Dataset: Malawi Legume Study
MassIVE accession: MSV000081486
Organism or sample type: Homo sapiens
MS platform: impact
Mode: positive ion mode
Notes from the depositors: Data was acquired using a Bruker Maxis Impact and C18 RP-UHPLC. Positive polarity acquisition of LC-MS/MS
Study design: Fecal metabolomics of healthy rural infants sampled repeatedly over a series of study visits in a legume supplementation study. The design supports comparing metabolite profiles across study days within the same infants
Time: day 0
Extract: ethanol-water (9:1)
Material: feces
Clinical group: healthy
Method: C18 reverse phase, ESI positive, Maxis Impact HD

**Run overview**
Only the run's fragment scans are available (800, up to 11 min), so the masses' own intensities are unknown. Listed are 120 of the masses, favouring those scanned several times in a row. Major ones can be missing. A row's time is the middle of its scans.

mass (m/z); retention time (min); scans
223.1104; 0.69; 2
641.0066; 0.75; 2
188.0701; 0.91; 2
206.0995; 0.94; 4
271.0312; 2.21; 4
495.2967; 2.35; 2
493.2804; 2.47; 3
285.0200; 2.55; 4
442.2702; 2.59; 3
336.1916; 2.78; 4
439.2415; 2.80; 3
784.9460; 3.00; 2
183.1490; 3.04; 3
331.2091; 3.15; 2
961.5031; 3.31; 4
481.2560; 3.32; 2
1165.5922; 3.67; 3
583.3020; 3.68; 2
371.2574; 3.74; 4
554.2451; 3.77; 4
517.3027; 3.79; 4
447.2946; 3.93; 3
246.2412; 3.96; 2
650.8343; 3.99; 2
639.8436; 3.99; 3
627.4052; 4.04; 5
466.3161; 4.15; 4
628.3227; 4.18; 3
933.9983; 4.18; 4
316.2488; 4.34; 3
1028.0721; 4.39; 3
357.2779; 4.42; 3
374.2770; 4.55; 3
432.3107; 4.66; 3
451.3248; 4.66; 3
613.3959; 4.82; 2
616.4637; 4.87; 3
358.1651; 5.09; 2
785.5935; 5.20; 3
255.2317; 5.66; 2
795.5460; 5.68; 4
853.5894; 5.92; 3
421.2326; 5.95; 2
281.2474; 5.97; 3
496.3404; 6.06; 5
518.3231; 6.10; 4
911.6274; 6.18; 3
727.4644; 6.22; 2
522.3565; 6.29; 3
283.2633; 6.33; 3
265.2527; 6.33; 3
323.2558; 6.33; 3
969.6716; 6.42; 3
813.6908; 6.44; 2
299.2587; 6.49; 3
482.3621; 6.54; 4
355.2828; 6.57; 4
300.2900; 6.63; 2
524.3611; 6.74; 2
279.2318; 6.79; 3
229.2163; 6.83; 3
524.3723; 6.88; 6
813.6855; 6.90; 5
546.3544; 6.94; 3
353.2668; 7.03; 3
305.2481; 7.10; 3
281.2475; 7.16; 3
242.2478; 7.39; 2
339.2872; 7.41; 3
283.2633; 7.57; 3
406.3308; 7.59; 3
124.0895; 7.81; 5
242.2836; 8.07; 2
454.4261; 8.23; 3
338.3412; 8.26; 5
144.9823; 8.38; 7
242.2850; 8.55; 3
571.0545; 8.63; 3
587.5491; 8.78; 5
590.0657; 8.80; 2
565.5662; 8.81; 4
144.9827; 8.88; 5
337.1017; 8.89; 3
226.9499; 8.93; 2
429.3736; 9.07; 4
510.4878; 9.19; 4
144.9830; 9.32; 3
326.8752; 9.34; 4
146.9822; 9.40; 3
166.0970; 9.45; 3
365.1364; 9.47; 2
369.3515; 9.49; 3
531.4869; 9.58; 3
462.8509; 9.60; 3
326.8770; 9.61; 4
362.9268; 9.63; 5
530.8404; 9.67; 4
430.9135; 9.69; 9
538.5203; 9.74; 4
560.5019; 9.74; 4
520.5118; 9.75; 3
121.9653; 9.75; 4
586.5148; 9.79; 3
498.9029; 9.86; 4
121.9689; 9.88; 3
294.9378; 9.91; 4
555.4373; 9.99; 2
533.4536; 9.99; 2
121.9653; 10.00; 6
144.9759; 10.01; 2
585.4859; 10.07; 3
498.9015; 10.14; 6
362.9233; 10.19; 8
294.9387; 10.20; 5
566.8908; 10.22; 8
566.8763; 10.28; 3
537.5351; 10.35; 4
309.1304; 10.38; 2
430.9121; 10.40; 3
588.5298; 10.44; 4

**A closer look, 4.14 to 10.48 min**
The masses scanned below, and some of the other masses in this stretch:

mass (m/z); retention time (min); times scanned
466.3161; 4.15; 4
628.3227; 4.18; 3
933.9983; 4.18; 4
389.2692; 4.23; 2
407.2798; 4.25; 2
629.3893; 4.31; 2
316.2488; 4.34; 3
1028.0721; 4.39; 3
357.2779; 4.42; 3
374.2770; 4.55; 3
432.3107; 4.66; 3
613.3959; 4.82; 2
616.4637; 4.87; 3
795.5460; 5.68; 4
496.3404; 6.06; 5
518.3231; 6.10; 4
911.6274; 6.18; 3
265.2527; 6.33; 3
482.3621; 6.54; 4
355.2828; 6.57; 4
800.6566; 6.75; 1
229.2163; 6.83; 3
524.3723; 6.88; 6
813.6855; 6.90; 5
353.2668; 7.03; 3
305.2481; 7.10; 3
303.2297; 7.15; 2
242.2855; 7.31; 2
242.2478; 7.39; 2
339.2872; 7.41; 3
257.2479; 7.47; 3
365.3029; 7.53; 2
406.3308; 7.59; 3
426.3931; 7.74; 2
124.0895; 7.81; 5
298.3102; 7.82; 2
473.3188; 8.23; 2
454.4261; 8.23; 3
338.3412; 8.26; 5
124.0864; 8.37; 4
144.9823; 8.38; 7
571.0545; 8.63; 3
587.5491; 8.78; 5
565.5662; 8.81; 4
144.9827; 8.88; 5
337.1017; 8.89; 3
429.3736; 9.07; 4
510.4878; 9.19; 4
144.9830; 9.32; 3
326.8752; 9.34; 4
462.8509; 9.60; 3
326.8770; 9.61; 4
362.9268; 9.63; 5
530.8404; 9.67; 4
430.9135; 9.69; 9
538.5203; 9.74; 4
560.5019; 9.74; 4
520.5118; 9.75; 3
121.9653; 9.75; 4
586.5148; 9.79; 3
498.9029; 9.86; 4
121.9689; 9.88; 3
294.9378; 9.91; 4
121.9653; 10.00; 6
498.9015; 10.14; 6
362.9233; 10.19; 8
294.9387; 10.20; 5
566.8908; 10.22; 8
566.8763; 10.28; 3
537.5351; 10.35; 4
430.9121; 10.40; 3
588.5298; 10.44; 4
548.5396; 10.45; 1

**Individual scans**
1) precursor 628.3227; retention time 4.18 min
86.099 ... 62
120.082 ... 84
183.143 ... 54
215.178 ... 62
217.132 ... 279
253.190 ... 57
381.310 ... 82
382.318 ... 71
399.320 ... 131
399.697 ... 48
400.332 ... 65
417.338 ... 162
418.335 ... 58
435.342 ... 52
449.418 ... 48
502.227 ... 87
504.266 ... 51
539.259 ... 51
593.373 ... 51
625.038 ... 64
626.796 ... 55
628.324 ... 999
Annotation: Small ions: 120.082 C8H10N+. Often a marker: 120.082 (phenylalanine immonium); isomers are possible. No confident formula. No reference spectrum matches.

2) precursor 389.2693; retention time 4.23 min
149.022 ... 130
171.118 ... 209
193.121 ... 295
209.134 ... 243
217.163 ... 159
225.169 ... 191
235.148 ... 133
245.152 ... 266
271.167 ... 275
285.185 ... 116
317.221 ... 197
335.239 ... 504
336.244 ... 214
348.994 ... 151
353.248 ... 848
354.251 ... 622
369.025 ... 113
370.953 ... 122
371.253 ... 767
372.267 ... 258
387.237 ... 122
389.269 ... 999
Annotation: C24H37O4+; most likely C24H36O4 as [M+H]+. No structure assigned.

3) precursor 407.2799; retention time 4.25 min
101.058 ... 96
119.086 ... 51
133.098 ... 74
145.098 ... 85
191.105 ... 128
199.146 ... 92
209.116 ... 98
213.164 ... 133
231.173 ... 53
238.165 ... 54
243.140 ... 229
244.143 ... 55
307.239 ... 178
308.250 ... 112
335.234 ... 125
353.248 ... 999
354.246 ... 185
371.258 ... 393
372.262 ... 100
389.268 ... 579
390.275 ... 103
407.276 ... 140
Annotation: Tentatively 3-alpha-7-beta-12-keto, CC(CCC(=O)O)C1CCC2C3C(O)CC4CC(O)CCC4(C)C3CC(=O)C12C (C24H38O5, [M+H]+). Likely class: Steroids and steroid derivatives.
Structure candidates for C24H38O5 [M+H]+, most likely first:
3-alpha-7-beta-12-keto, CC(CCC(=O)O)C1CCC2C3C(O)CC4CC(O)CCC4(C)C3CC(=O)C12C 0.55
3alpha,12beta-Dihydroxy-11-oxo-5beta-cholan-24-oic Acid, CC(CCC(=O)O)C1CCC2C3CCC4CC(O)CCC4(C)C3C(=O)C(O)C12C 0.05
CC(CCC(=O)O)C1CC(=O)C2C3CCC4CC(O)CCC4(C)C3CC(O)C12C 0.04
other 0.36
Peak formulas, by exact mass:
407.276 = precursor
389.268 = C24H37O4+ (H2O lost)
371.258 = C24H35O3+ (2 H2O lost)
353.248 = C24H33O2+ (3 H2O lost)
231.173 = C16H23O+
213.164 = C16H21+
209.116 = C12H17O3+
191.105 = C12H15O2+
119.086 = C9H11+

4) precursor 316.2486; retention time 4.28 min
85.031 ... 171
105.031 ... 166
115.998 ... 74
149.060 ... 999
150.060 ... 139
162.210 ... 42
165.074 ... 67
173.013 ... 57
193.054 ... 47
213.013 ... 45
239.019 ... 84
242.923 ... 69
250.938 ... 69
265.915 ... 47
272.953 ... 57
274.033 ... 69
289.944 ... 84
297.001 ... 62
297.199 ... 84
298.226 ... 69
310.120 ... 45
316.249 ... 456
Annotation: Ion formula C17H34NO4+; adduct and structure open. Likely class: Fatty Acyls. A better scan would help confirm this.
Peak formulas, by exact mass:
316.249 = precursor
149.060 = C9H9O2+

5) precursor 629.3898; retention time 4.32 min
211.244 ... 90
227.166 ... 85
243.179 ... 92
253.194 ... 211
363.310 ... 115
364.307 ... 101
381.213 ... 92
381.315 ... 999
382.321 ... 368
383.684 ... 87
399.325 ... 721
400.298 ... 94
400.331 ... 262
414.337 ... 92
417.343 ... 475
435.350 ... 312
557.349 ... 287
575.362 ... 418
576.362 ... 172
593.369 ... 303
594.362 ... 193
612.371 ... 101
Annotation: C33H57O11+; most likely C33H56O11 as [M+H]+. No structure assigned. Likely class: Steroids and steroid derivatives.
Peak formulas, by exact mass:
593.369 = C33H53O9+ (2 H2O lost)
575.362 = C33H51O8+ (3 H2O lost)
557.349 = C33H49O7+
435.350 = C27H47O4+
399.325 = C27H43O2+
381.213 = C17H33O9+
363.310 = C20H43O5+
253.194 = C19H25+
227.166 = C13H23O3+

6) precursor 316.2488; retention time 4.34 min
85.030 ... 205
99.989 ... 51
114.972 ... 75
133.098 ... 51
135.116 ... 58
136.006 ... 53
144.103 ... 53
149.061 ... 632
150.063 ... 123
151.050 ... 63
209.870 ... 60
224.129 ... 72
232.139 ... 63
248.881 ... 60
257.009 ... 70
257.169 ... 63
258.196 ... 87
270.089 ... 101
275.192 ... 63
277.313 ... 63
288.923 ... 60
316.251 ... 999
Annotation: Tentative composition C17H34NO4+.

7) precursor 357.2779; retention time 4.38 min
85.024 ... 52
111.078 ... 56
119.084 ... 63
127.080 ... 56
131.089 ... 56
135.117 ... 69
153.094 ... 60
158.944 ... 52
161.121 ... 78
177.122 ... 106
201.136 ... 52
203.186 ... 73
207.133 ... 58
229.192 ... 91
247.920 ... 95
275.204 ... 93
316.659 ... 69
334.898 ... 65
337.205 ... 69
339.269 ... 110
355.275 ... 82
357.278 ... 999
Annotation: Tentative composition C24H37O2+.

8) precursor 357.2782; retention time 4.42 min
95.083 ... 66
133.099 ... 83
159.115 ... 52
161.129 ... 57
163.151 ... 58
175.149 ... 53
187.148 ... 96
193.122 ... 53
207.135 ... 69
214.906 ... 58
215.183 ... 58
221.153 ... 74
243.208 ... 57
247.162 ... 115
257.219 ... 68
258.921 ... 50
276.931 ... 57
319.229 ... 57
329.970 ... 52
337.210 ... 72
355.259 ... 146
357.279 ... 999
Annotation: Ion formula C24H37O2+; adduct and structure open. A better scan would help confirm this.

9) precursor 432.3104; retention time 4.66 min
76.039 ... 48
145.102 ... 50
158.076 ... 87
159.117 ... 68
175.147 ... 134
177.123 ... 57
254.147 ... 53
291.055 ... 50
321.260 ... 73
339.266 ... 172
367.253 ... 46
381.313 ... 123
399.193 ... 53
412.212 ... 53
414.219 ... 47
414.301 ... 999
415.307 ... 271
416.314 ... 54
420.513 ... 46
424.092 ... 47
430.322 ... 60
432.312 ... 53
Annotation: Ion formula C26H42NO4+; adduct and structure open.
Peak formulas, by exact mass:
432.312 = precursor
414.301 = C26H40NO3+ (H2O lost)
339.266 = C24H35O+ (C2H7NO3 lost)
321.260 = C24H33+
175.147 = C13H19+
159.117 = C12H15+
145.102 = C11H13+
76.039 = C2H6NO2+

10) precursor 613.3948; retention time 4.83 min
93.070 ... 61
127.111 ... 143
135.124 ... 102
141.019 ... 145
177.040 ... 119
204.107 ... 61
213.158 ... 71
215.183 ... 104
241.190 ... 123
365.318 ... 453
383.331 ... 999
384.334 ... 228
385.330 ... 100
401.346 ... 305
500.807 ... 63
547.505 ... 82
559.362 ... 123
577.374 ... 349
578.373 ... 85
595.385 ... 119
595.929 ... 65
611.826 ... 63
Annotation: Ion formula C33H57O10+; adduct and structure open. Likely class: Steroids and steroid derivatives.
Structure candidates for C33H56O10 [M+H]+, most likely first:
cholestane-3,7,12,25-tetrol-3-glucuronide, CC(CCCC(C)(C)O)C1CCC2C3C(O)CC4CC(OC5OC(C(=O)O)C(O)C(O)C5O)CCC4(C)C3CC(O)C12C 0.21
other 0.79
Peak formulas, by exact mass:
595.385 = C33H55O9+ (H2O lost)
577.374 = C33H53O8+ (2 H2O lost)
559.362 = C33H51O7+ (3 H2O lost)
385.330 = C23H45O4+
383.331 = C27H43O+
177.040 = C6H9O6+
141.019 = C6H5O4+
127.111 = C8H15O+
93.070 = C7H9+

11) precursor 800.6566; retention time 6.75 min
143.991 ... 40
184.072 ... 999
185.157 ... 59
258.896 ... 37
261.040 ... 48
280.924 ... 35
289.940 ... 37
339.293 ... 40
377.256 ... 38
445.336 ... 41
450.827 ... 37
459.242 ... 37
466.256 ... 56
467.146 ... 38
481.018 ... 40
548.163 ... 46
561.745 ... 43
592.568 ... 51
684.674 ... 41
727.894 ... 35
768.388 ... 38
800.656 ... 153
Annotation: Level 3: PC O-38:2 | C46H90NO7P | [M+H]+.
Peak formulas, by exact mass:
800.656 = precursor
592.568 = C38H74NO3+
184.072 = C5H15NO4P+

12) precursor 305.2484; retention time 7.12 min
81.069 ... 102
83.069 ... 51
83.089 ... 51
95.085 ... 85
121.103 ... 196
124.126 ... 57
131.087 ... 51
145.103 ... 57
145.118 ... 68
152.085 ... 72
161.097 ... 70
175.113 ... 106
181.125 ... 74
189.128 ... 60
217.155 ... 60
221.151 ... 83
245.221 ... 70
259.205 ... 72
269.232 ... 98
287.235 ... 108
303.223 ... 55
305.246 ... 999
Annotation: Ion formula C20H33O2+; adduct and structure open.

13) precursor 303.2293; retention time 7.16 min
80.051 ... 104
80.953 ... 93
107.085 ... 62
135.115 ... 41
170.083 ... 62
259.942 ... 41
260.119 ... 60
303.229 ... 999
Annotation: Tentative composition C18H32NaO2+. A better scan would help confirm this.

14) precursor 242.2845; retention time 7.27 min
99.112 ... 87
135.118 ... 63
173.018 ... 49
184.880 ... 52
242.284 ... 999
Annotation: Ion formula C16H36N+; adduct and structure open.

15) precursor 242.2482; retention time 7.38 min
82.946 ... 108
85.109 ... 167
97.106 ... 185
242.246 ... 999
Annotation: Tentative composition C15H32NO+. A better scan would help confirm this.

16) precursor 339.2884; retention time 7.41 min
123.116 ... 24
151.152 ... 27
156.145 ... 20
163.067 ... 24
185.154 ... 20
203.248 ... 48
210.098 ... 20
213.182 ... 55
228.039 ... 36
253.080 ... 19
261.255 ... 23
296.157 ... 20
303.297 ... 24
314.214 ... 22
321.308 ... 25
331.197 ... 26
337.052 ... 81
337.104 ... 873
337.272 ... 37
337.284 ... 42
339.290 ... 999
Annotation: Tentative composition C21H39O3+. A better scan would help confirm this.

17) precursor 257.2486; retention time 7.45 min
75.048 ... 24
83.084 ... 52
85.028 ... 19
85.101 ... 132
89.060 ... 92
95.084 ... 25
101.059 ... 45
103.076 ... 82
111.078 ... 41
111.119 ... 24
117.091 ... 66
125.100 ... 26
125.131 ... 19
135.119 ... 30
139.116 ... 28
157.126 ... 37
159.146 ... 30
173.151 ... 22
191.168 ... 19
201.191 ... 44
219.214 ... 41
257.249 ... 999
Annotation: Ion formula C16H33O2+; adduct and structure open.

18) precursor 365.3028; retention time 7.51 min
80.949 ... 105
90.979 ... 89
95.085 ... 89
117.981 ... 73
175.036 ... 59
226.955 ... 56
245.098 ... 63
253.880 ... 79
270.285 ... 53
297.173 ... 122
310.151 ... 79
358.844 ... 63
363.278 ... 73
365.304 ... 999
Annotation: Tentative composition C23H41O3+. A better scan would help confirm this.

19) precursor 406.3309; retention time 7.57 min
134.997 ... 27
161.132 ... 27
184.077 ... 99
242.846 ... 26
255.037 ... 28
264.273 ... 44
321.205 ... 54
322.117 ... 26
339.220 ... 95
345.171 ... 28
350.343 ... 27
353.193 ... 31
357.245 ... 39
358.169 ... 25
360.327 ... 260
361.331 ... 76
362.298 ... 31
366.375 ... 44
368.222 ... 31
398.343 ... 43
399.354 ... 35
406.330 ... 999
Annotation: Mass differences fit CH2O2 to 360.327. Small ions: 161.132 C12H17+. No confident formula. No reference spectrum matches.

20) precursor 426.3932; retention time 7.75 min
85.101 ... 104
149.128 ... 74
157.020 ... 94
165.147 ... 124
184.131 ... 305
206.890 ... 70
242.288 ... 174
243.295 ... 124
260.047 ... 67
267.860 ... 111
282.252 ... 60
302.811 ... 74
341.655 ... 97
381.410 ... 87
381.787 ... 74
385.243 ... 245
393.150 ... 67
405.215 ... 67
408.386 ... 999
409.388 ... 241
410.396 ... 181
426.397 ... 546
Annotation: C26H52NO3+; most likely C26H51NO3 as [M+H]+. No structure assigned.

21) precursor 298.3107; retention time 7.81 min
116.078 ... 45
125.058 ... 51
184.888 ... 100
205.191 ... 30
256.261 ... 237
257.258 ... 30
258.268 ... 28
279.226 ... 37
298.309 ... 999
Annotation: Tentative composition C19H40NO+.

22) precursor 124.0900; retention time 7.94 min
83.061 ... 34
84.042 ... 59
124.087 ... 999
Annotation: Tentative composition C6H10N3+.

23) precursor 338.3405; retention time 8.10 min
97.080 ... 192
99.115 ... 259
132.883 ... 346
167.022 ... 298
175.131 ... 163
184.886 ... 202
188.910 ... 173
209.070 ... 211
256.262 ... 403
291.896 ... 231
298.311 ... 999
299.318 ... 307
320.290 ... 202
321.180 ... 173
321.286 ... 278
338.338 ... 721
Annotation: Ion formula C22H44NO+; adduct and structure open. A better scan would help confirm this.

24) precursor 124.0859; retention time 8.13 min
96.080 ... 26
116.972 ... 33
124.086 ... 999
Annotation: Tentative composition C6H10N3+. A better scan would help confirm this.

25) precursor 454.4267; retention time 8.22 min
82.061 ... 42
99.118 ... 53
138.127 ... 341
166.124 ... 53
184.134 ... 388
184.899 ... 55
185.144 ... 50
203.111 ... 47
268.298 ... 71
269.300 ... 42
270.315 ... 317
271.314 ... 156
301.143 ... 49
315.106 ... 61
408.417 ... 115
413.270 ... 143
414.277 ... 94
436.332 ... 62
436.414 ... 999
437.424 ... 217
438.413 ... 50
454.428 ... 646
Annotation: Tentatively 10-(octadecylamino)-10-oxodecanoic acid, CCCCCCCCCCCCCCCCCCNC(=O)CCCCCCCCC(=O)O or a related isomer (C28H55NO3, [M+H]+). Likely class: Fatty Acyls.
Peak formulas, by exact mass:
454.428 = precursor
436.414 = C28H54NO2+ (H2O lost)
408.417 = C27H54NO+ (CH2O2 lost)
270.315 = C18H40N+
268.298 = C18H38N+
184.134 = C10H18NO2+
166.124 = C10H16NO+
138.127 = C9H16N+
99.118 = C7H15+

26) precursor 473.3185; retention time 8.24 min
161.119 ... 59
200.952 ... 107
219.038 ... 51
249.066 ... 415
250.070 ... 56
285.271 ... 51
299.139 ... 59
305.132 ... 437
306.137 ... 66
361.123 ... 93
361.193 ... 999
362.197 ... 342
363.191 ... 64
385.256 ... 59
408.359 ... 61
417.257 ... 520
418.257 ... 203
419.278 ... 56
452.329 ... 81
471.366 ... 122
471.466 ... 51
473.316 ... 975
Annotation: C29H46O3P+; most likely C29H45O3P as [M+H]+. No structure assigned. Likely class: Benzene and substituted derivatives.
Structure candidates for C29H45O3P [M+H]+, most likely first:
CC(C)(C)c1ccc(OP(C)(=O)Oc2ccc(C(C)(C)C)cc2C(C)(C)C)c(C(C)(C)C)c1 0.25
bis(2,4-ditert-butylphenyl) methyl phosphite, COP(Oc1ccc(C(C)(C)C)cc1C(C)(C)C)Oc1ccc(C(C)(C)C)cc1C(C)(C)C 0.14
Cc1cc(C(C)(C)C)c(OP(O)Oc2ccc(C(C)(C)C)cc2C(C)(C)C)c(C(C)(C)C)c1 0.11
other 0.50
Peak formulas, by exact mass:
473.316 = precursor
417.257 = C25H38O3P+ (C4H8 lost)
361.193 = C21H30O3P+
305.132 = C17H22O3P+
249.066 = C13H14O3P+

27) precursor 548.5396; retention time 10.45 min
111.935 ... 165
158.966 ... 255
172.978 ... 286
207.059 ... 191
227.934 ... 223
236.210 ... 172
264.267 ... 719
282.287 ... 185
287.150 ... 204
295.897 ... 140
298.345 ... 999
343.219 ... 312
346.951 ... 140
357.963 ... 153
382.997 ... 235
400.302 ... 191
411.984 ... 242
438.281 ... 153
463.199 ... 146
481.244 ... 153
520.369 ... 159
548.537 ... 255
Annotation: The fragments point to ceramide: Cer 18:1;O2/18:0, C36H71NO3, [M+H-H2O]+. Double-bond positions are not determined.
Peak formulas, by exact mass:
548.537 = precursor
298.345 = C20H44N+
264.267 = C18H34N+

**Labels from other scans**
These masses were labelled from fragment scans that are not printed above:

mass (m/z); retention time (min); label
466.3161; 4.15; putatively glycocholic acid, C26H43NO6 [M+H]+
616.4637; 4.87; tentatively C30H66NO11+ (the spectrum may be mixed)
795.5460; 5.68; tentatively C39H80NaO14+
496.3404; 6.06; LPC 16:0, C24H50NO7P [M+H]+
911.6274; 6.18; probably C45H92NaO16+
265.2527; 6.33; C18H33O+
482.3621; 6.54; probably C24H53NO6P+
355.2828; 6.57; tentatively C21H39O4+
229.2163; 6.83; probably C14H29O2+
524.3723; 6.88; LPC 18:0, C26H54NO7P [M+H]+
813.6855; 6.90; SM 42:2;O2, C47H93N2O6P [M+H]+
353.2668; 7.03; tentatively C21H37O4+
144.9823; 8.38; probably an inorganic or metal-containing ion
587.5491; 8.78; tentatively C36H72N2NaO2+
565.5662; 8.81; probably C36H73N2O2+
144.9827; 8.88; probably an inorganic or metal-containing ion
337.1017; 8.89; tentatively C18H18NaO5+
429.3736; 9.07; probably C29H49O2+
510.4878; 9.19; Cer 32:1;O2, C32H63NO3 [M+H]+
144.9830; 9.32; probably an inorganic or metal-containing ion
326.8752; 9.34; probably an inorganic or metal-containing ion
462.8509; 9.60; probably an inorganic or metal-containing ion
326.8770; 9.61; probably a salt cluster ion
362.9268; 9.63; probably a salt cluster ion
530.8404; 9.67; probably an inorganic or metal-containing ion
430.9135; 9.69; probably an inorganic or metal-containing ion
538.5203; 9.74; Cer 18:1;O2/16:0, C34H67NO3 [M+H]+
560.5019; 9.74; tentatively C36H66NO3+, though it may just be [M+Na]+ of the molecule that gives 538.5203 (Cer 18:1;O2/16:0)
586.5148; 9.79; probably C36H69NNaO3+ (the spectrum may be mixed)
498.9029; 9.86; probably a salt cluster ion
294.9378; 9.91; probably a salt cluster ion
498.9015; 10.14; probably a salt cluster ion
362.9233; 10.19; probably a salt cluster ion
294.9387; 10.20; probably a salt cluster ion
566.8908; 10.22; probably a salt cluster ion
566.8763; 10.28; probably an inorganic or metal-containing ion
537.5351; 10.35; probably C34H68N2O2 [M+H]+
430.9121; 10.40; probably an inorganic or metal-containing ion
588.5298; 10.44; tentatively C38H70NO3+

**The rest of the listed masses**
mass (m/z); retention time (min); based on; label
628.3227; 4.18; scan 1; unknown
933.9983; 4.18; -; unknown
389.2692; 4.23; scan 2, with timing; probably [M+H-H2O]+ of the molecule that gives 407.2798 (tentatively 3-alpha-7-beta-12-keto)
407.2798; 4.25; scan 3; tentatively 3-alpha-7-beta-12-keto, C24H38O5 [M+H]+
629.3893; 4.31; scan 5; probably C33H56O11 [M+H]+
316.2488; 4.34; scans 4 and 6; probably C17H34NO4+
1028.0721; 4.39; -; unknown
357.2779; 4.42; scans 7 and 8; tentatively C24H37O2+
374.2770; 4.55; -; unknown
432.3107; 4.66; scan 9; C26H42NO4+
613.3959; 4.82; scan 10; C33H57O10+
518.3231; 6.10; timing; probably [M+Na]+ of the molecule that gives 496.3404 (LPC 16:0)
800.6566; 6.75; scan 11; PC O-38:2, C46H90NO7P [M+H]+
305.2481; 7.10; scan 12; probably C20H33O2+
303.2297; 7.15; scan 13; tentatively C18H32NaO2+
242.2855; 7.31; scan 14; probably C16H36N+
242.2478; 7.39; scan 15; tentatively C15H32NO+
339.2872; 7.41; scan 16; tentatively C21H39O3+
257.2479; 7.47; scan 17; probably C16H33O2+
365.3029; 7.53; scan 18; tentatively C23H41O3+
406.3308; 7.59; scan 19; unknown
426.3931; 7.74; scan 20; probably C26H51NO3 [M+H]+
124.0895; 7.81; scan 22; tentatively C6H10N3+
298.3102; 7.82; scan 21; tentatively C19H40NO+
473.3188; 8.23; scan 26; probably C29H45O3P [M+H]+
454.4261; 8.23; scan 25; tentatively 10-(octadecylamino)-10-oxodecanoic acid or an isomer, C28H55NO3 [M+H]+, usually a lab contaminant
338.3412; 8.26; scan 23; probably C22H44NO+
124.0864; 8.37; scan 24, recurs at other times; tentatively C6H10N3+ (perhaps background, or a peak's tail)
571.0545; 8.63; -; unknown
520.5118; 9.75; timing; probably [M+H-H2O]+ of the molecule that gives 538.5203 (Cer 18:1;O2/16:0)
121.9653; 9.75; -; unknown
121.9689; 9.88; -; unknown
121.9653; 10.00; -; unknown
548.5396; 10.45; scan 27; Cer 18:1;O2/18:0, C36H71NO3 [M+H-H2O]+

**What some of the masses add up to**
- At 4.25 min, 2 masses probably come from one molecule, tentatively 3-alpha-7-beta-12-keto (C24H38O5): 407.2798 [M+H]+ and 389.2692 [M+H-H2O]+.
- At 6.06 min, 2 masses probably come from one molecule, LPC 16:0 (C24H50NO7P): 496.3404 [M+H]+ and 518.3231 [M+Na]+.
- At 9.74 min, 2 masses probably come from one molecule, Cer 18:1;O2/16:0 (C34H67NO3): 538.5203 [M+H]+ and 520.5118 [M+H-H2O]+.